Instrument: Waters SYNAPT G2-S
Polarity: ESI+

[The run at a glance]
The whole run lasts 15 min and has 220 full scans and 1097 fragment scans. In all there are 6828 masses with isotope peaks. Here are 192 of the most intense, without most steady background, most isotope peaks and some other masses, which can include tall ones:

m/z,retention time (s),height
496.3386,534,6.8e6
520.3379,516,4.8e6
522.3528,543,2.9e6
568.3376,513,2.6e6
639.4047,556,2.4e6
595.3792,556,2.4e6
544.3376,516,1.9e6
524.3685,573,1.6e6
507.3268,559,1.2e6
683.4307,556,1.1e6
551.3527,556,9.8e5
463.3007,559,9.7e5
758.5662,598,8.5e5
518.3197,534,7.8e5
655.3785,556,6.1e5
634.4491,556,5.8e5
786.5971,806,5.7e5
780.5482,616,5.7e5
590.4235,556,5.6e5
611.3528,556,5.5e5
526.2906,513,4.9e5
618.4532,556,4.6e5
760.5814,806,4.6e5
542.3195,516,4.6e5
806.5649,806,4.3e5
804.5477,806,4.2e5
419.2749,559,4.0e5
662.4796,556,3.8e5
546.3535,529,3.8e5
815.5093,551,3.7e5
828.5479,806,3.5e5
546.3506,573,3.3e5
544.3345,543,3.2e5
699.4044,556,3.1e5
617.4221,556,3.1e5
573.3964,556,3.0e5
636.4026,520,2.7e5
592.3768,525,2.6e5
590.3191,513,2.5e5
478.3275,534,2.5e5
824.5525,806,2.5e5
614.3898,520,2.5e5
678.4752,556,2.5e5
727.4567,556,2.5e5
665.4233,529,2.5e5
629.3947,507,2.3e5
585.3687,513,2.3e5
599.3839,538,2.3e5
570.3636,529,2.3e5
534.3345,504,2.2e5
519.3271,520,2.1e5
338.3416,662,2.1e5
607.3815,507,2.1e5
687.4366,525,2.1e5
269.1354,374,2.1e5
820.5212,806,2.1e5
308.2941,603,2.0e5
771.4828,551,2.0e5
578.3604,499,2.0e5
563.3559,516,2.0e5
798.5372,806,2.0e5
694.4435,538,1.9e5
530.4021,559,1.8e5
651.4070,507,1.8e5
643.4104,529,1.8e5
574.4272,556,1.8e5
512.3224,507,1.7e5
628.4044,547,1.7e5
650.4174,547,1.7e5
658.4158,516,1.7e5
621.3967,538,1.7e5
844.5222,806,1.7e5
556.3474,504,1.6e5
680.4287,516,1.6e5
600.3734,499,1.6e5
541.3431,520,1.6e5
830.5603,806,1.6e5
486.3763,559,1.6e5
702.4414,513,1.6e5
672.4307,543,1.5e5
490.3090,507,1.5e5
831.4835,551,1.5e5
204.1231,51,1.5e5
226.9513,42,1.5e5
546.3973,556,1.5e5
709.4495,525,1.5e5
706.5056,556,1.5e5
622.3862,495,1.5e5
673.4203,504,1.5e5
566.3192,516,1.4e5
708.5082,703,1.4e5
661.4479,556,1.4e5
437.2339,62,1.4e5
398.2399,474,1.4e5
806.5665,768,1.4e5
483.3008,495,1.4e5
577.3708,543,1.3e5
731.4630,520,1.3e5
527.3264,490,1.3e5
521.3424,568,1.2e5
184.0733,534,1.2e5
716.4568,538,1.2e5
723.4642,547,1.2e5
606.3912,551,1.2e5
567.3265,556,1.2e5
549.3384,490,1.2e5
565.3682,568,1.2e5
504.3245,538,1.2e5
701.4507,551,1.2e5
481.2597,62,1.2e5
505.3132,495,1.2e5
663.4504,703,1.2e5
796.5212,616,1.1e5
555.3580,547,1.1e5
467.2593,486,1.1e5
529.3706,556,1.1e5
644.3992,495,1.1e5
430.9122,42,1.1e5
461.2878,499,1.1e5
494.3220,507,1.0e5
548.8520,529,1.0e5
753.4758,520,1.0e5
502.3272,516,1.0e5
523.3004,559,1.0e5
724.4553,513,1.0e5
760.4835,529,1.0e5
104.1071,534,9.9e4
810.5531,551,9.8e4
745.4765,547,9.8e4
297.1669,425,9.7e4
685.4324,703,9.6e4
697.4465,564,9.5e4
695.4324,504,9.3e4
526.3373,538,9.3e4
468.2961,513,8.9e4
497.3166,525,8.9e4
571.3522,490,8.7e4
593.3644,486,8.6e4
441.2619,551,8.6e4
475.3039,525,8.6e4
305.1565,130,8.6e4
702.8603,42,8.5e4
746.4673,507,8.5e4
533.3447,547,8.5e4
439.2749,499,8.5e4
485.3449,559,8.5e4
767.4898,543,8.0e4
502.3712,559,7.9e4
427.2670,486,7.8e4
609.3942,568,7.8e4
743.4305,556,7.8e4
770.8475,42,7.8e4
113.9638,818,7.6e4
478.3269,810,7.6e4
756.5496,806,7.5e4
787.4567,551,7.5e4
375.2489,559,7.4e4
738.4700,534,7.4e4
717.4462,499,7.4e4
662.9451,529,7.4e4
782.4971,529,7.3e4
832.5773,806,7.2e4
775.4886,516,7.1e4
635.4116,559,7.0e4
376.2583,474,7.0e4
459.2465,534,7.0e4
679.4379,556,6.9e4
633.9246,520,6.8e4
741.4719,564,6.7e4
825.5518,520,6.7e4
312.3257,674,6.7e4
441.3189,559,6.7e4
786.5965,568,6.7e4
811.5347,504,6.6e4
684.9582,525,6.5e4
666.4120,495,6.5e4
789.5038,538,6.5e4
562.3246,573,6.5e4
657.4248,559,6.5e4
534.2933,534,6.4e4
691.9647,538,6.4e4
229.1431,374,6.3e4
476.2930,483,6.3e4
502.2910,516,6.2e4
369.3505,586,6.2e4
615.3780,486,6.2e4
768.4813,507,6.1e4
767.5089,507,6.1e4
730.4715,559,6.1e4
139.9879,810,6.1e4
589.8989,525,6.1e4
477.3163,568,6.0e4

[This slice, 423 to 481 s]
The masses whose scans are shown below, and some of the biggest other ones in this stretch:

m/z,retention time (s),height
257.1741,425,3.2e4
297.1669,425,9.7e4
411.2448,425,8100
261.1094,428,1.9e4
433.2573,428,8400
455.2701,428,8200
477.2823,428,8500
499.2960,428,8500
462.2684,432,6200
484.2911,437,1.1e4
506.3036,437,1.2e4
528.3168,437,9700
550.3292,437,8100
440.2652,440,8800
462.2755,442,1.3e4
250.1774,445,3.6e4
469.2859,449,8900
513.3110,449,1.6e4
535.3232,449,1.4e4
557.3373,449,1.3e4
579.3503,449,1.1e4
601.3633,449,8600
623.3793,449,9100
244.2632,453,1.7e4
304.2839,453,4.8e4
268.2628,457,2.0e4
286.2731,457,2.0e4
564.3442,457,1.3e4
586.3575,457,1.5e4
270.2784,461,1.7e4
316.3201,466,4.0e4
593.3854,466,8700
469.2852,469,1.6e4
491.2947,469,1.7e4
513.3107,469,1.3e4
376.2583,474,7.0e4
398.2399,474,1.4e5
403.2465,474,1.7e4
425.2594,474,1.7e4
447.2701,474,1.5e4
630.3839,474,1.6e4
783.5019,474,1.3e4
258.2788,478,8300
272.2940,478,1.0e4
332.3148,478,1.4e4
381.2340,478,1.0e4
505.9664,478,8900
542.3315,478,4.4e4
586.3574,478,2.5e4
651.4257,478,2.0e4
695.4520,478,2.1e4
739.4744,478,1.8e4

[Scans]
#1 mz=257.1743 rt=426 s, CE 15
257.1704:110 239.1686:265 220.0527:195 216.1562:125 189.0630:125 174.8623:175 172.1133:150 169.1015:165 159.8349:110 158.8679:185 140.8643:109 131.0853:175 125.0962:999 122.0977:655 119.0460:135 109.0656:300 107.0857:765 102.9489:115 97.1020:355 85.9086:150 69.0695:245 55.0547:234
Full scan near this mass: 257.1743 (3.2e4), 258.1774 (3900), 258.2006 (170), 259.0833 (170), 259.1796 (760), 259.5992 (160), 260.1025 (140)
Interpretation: Ion formula probably C14H25O4+. (p = 0.56).
Assigned peaks:
m/z 55.0547 C4H7+
m/z 69.0695 C5H9+ (loss of C9H16O4)
m/z 97.1020 C7H13+ (loss of C7H12O4)
m/z 107.0857 C8H11+ (loss of C6H14O4)
m/z 109.0656 C7H9O+ (loss of C7H16O3)
m/z 125.0962 C8H13O+ (loss of C6H12O3)
m/z 131.0853 C10H11+
m/z 169.1015 C13H13+

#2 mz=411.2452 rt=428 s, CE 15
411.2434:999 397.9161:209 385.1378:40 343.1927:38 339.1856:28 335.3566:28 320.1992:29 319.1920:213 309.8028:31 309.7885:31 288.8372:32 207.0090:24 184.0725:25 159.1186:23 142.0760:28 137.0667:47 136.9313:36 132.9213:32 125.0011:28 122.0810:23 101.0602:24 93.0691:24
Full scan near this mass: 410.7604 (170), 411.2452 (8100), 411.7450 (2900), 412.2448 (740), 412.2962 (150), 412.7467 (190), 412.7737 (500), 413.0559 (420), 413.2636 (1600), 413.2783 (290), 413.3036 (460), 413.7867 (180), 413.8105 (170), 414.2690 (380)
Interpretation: Unknown.

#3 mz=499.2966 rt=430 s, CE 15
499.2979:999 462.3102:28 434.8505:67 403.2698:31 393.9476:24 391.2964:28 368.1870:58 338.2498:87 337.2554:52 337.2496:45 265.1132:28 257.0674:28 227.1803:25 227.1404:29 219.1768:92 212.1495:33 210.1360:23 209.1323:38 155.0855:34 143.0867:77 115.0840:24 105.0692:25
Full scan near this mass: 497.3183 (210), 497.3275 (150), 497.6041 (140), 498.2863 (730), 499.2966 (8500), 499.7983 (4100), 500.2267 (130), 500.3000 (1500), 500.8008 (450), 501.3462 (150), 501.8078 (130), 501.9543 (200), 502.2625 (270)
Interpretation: Not annotated.

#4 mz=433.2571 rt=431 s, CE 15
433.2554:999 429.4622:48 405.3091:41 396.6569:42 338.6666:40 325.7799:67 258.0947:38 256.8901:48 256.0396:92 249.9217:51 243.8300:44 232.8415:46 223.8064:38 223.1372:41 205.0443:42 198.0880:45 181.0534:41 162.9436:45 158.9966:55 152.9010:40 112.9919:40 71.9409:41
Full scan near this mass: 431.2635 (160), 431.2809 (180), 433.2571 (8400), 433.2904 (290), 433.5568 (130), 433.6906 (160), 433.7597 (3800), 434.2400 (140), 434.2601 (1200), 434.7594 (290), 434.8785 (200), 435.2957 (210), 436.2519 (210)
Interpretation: Reads as multiply charged ion. Another ion of the same compound would help confirm this. (p = 0.90)

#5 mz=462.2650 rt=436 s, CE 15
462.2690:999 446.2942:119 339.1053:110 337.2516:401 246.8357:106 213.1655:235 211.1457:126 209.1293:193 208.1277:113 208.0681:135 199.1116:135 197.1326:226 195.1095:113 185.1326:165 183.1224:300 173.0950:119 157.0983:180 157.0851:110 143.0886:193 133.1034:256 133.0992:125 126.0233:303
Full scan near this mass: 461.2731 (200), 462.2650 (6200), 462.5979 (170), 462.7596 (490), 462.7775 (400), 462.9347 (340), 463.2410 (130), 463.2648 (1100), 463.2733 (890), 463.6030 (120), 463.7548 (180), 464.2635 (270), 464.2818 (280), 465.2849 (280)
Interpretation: Ion formula probably C26H40NO4S+. A better scan would help confirm this.

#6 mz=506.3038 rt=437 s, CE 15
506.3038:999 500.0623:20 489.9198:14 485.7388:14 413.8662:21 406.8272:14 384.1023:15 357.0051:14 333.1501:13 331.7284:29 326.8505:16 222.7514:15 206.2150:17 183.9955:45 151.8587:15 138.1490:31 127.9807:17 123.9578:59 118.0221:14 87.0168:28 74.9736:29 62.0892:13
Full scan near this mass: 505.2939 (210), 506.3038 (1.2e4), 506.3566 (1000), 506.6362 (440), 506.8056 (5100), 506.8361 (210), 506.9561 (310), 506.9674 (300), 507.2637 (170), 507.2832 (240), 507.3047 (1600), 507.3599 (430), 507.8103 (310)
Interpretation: Reads as multiply charged ion. Another ion of the same compound would help confirm this. (p = 0.90)

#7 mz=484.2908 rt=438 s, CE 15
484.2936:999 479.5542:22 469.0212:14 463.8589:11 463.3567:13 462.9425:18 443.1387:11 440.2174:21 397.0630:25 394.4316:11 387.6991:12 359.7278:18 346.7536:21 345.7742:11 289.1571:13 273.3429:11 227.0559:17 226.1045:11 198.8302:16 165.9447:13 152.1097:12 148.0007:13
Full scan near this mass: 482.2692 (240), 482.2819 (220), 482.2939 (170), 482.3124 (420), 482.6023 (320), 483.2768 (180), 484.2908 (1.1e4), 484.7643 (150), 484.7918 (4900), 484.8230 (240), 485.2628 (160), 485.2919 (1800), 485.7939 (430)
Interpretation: Reads as multiply charged ion. Another ion of the same compound would help confirm this. (p = 0.90)

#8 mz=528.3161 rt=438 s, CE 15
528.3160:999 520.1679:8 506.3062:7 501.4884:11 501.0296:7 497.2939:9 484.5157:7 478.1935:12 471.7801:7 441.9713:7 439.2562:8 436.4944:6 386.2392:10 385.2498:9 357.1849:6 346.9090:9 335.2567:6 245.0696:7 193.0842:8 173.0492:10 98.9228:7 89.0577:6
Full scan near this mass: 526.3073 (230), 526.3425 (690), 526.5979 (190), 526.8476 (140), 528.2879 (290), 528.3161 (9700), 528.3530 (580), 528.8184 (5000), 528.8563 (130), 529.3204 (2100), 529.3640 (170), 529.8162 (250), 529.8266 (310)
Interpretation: Reads as multiply charged ion. Another ion of the same compound would help confirm this. (p = 0.90)

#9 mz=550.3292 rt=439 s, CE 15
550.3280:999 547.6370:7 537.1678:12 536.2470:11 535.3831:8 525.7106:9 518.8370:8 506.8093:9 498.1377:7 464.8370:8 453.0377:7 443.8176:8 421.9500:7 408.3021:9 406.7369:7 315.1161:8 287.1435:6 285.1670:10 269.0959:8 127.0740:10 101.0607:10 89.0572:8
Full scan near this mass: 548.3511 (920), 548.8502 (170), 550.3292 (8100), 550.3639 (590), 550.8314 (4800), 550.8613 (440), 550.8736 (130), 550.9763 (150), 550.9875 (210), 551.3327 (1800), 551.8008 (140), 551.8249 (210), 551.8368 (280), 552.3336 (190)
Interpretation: Reads as multiply charged ion. Another ion of the same compound would help confirm this. (p = 0.90) The spectrum may be mixed.

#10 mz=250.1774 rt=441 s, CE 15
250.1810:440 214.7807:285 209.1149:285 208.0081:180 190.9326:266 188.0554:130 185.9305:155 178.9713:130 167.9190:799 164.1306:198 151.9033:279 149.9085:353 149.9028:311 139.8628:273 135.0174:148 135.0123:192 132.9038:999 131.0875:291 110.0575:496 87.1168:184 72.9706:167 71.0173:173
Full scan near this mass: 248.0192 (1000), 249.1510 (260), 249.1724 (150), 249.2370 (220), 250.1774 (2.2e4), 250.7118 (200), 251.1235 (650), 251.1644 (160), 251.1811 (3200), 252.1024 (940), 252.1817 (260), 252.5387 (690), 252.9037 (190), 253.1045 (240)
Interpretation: Not annotated.

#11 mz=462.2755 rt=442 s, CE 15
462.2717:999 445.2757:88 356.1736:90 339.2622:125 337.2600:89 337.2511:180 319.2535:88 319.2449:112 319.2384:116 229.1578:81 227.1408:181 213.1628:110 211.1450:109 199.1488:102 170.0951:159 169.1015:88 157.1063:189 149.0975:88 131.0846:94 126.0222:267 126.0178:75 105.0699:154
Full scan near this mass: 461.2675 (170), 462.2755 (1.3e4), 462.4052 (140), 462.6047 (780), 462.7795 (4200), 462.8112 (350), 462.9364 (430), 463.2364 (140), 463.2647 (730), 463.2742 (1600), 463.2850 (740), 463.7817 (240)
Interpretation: No annotation.

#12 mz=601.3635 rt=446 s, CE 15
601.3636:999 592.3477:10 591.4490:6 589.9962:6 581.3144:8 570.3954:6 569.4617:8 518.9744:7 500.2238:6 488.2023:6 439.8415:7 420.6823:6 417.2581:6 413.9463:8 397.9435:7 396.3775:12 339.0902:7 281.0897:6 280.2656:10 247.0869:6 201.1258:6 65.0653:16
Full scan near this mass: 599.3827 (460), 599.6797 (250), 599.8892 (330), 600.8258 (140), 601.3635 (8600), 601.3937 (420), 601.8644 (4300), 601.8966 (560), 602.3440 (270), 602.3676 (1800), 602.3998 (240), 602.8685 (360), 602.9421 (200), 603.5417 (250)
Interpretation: Reads as multiply charged ion. Another ion of the same compound would help confirm this. (p = 0.90)

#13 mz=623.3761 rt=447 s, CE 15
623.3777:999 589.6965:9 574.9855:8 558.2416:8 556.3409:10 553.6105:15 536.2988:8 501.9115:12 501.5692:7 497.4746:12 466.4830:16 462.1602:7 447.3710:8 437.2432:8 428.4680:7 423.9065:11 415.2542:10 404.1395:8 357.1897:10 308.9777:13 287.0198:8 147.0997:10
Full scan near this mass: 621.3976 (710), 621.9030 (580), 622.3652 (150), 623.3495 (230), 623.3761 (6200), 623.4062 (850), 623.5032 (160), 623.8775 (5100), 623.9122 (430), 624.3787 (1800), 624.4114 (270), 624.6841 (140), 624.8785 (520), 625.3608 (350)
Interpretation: Reads as multiply charged ion. Another ion of the same compound would help confirm this. (p = 0.90) The spectrum may be mixed.

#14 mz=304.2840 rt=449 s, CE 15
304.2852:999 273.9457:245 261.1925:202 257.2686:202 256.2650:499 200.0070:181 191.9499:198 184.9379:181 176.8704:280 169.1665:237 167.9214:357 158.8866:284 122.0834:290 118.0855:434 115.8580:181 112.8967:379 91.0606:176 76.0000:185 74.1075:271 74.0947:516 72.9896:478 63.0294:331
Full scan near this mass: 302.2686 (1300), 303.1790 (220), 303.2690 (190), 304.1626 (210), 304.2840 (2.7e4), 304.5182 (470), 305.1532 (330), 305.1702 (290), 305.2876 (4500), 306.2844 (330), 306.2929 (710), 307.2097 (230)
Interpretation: Composition C17H38NO3+; not identified further. A better scan would help confirm this. Some main peaks are unassigned, so the spectrum may be mixed.

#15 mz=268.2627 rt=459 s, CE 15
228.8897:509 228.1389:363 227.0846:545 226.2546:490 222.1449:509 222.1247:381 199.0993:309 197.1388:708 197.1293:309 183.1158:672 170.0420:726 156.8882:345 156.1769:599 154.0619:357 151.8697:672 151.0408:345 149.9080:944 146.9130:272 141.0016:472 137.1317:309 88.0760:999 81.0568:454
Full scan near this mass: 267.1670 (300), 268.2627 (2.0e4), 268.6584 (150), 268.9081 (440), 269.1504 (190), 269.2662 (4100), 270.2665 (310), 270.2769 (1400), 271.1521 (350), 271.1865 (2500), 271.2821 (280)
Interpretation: Ion formula probably C17H34NO+. Another ion of the same compound would help confirm this. Some main peaks are unassigned, so the spectrum may be mixed.

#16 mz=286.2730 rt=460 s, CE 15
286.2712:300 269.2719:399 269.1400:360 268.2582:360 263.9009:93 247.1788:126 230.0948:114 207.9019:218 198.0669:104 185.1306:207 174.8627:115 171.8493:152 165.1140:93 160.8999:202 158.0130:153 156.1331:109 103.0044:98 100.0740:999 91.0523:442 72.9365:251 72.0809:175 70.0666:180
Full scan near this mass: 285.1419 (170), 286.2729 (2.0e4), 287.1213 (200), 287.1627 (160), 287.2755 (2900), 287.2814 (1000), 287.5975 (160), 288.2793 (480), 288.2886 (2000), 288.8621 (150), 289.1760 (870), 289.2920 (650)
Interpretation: Ion formula probably C17H36NO2+. Some main peaks are unassigned, so the spectrum may be mixed.

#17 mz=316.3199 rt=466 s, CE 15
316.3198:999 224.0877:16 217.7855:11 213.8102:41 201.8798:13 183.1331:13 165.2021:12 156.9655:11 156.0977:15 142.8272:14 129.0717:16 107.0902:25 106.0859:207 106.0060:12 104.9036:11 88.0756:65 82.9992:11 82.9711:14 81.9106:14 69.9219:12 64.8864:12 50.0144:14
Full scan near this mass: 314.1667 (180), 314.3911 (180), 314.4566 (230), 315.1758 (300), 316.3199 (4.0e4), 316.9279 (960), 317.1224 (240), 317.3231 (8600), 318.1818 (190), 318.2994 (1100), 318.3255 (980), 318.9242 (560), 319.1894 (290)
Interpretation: Ion formula probably C19H42NO2+. (p = 0.66)

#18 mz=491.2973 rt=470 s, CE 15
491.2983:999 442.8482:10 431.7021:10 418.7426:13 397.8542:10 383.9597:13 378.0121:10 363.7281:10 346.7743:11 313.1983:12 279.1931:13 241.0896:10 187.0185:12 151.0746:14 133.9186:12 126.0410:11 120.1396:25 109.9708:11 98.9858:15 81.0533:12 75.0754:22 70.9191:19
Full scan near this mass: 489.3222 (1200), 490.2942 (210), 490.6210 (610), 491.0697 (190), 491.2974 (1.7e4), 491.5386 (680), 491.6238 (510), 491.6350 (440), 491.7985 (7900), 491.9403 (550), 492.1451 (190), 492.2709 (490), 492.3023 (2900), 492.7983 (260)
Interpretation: Reads as multiply charged ion. Another ion of the same compound would help confirm this. (p = 0.90)

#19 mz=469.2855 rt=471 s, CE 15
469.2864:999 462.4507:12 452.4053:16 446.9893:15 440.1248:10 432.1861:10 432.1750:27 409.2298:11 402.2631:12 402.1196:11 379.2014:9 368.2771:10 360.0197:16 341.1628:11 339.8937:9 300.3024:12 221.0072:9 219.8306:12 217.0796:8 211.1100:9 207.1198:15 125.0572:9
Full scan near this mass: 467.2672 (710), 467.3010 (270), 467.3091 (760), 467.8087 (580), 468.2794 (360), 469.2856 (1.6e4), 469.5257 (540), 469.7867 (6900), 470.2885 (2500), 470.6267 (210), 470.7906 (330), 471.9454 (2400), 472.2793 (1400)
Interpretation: Reads as multiply charged ion. Another ion of the same compound would help confirm this. (p = 0.90)

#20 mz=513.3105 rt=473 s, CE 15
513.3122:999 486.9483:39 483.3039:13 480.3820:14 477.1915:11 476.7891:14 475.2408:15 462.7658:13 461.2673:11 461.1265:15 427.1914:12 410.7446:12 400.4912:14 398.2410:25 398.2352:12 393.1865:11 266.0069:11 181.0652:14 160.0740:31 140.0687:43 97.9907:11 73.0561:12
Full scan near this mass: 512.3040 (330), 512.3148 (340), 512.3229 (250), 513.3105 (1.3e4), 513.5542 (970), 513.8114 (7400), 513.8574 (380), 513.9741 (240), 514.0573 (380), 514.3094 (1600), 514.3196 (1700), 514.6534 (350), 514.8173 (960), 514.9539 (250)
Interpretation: Reads as multiply charged ion. Another ion of the same compound would help confirm this. (p = 0.90)

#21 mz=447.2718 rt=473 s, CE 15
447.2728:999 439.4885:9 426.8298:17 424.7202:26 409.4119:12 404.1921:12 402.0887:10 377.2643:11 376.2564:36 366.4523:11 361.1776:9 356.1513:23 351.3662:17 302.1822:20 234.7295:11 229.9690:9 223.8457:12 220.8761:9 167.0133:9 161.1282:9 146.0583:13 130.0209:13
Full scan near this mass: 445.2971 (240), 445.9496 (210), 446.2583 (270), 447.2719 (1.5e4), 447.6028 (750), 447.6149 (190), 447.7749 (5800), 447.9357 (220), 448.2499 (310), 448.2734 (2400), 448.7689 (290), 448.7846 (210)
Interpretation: Reads as multiply charged ion. Another ion of the same compound would help confirm this. (p = 0.90)

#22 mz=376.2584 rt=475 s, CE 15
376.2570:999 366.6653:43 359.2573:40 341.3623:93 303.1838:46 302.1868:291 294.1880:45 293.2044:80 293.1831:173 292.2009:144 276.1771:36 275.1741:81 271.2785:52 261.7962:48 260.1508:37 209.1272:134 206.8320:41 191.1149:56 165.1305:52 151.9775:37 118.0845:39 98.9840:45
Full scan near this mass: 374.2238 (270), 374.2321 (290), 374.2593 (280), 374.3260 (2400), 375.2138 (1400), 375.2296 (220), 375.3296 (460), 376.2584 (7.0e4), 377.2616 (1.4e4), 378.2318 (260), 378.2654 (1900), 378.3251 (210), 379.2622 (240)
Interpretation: Ion formula probably C21H34N3O3+. A better scan would help confirm this.

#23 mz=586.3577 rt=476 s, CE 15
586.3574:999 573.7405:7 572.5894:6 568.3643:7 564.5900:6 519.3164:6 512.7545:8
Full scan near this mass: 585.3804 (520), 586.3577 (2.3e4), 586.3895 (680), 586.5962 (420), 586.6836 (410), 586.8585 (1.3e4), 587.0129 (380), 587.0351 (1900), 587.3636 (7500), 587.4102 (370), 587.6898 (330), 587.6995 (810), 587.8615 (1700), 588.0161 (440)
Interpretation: Reads as multiply charged ion. Another ion of the same compound would help confirm this. (p = 0.90)

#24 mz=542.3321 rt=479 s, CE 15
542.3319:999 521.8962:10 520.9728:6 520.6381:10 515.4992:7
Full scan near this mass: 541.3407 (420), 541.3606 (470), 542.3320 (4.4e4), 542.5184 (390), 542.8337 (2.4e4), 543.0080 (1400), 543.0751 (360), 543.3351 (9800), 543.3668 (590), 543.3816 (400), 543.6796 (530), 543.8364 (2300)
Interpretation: Reads as multiply charged ion. Another ion of the same compound would help confirm this. (p = 0.90)

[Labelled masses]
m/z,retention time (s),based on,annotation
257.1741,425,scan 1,tentatively C14H25O4+
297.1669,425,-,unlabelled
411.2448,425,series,"probably a PEG-type polymer or detergent, in a series with steps of C2H4O"
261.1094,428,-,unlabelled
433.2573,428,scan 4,"probably a multiply charged ion, in a PEG-type series, so probably a contaminant"
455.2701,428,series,"probably a PEG-type polymer or detergent, in a series with steps of C2H4O"
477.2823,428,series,"probably a PEG-type polymer or detergent, in a series with steps of C2H4O"
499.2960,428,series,"probably a PEG-type polymer or detergent, in a series with steps of C2H4O"
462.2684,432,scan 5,tentatively C26H40NO4S+
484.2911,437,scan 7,"probably a multiply charged ion, in a PEG-type series, so probably a contaminant"
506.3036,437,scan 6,"probably a multiply charged ion, in a PEG-type series, so probably a contaminant"
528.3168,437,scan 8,"probably a multiply charged ion, in a PEG-type series, so probably a contaminant"
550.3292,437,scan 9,"probably a multiply charged ion, in a PEG-type series, so probably a contaminant"
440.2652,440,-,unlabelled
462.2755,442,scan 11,unlabelled
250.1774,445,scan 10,unlabelled
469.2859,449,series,"probably a PEG-type polymer or detergent, in a series with steps of C2H4O"
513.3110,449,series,"probably a PEG-type polymer or detergent, in a series with steps of C2H4O"
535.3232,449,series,"probably a PEG-type polymer or detergent, in a series with steps of C2H4O"
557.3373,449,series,"probably a PEG-type polymer or detergent, in a series with steps of C2H4O"
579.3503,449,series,"probably a PEG-type polymer or detergent, in a series with steps of C2H4O"
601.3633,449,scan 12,"probably a multiply charged ion, in a PEG-type series, so probably a contaminant"
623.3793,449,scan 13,"probably a multiply charged ion, in a PEG-type series, so probably a contaminant"
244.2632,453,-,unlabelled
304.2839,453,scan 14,probably C17H38NO3+ (the spectrum may be mixed)
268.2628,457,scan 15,tentatively C17H34NO+ (the spectrum may be mixed)
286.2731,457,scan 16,tentatively C17H36NO2+ (the spectrum may be mixed)
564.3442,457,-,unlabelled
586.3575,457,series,"probably a PEG-type polymer or detergent, in a series with steps of C2H4O"
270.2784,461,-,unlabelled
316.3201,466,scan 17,tentatively C19H42NO2+
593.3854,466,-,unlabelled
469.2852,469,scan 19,"probably a multiply charged ion, in a PEG-type series, so probably a contaminant"
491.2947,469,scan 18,"probably a multiply charged ion, in a PEG-type series, so probably a contaminant"
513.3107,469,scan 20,probably a multiply charged ion
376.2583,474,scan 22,tentatively C21H34N3O3+
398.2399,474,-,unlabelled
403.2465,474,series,"probably a PEG-type polymer or detergent, in a series with steps of C2H4O"
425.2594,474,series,"probably a PEG-type polymer or detergent, in a series with steps of C2H4O"
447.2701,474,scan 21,"probably a multiply charged ion, in a PEG-type series, so probably a contaminant"
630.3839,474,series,"probably a PEG-type polymer or detergent, in a series with steps of C2H4O"
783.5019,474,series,"probably a PEG-type polymer or detergent, in a series with steps of C2H4O"
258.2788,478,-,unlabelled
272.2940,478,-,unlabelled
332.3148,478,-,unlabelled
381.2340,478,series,"probably a PEG-type polymer or detergent, in a series with steps of C2H4O"
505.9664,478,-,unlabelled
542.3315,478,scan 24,"probably a multiply charged ion, in a PEG-type series, so probably a contaminant"
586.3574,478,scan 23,"probably a multiply charged ion, in a PEG-type series, so probably a contaminant"
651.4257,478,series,"probably a PEG-type polymer or detergent, in a series with steps of C2H4O"
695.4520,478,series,"probably a PEG-type polymer or detergent, in a series with steps of C2H4O"
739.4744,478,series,"probably a PEG-type polymer or detergent, in a series with steps of C2H4O"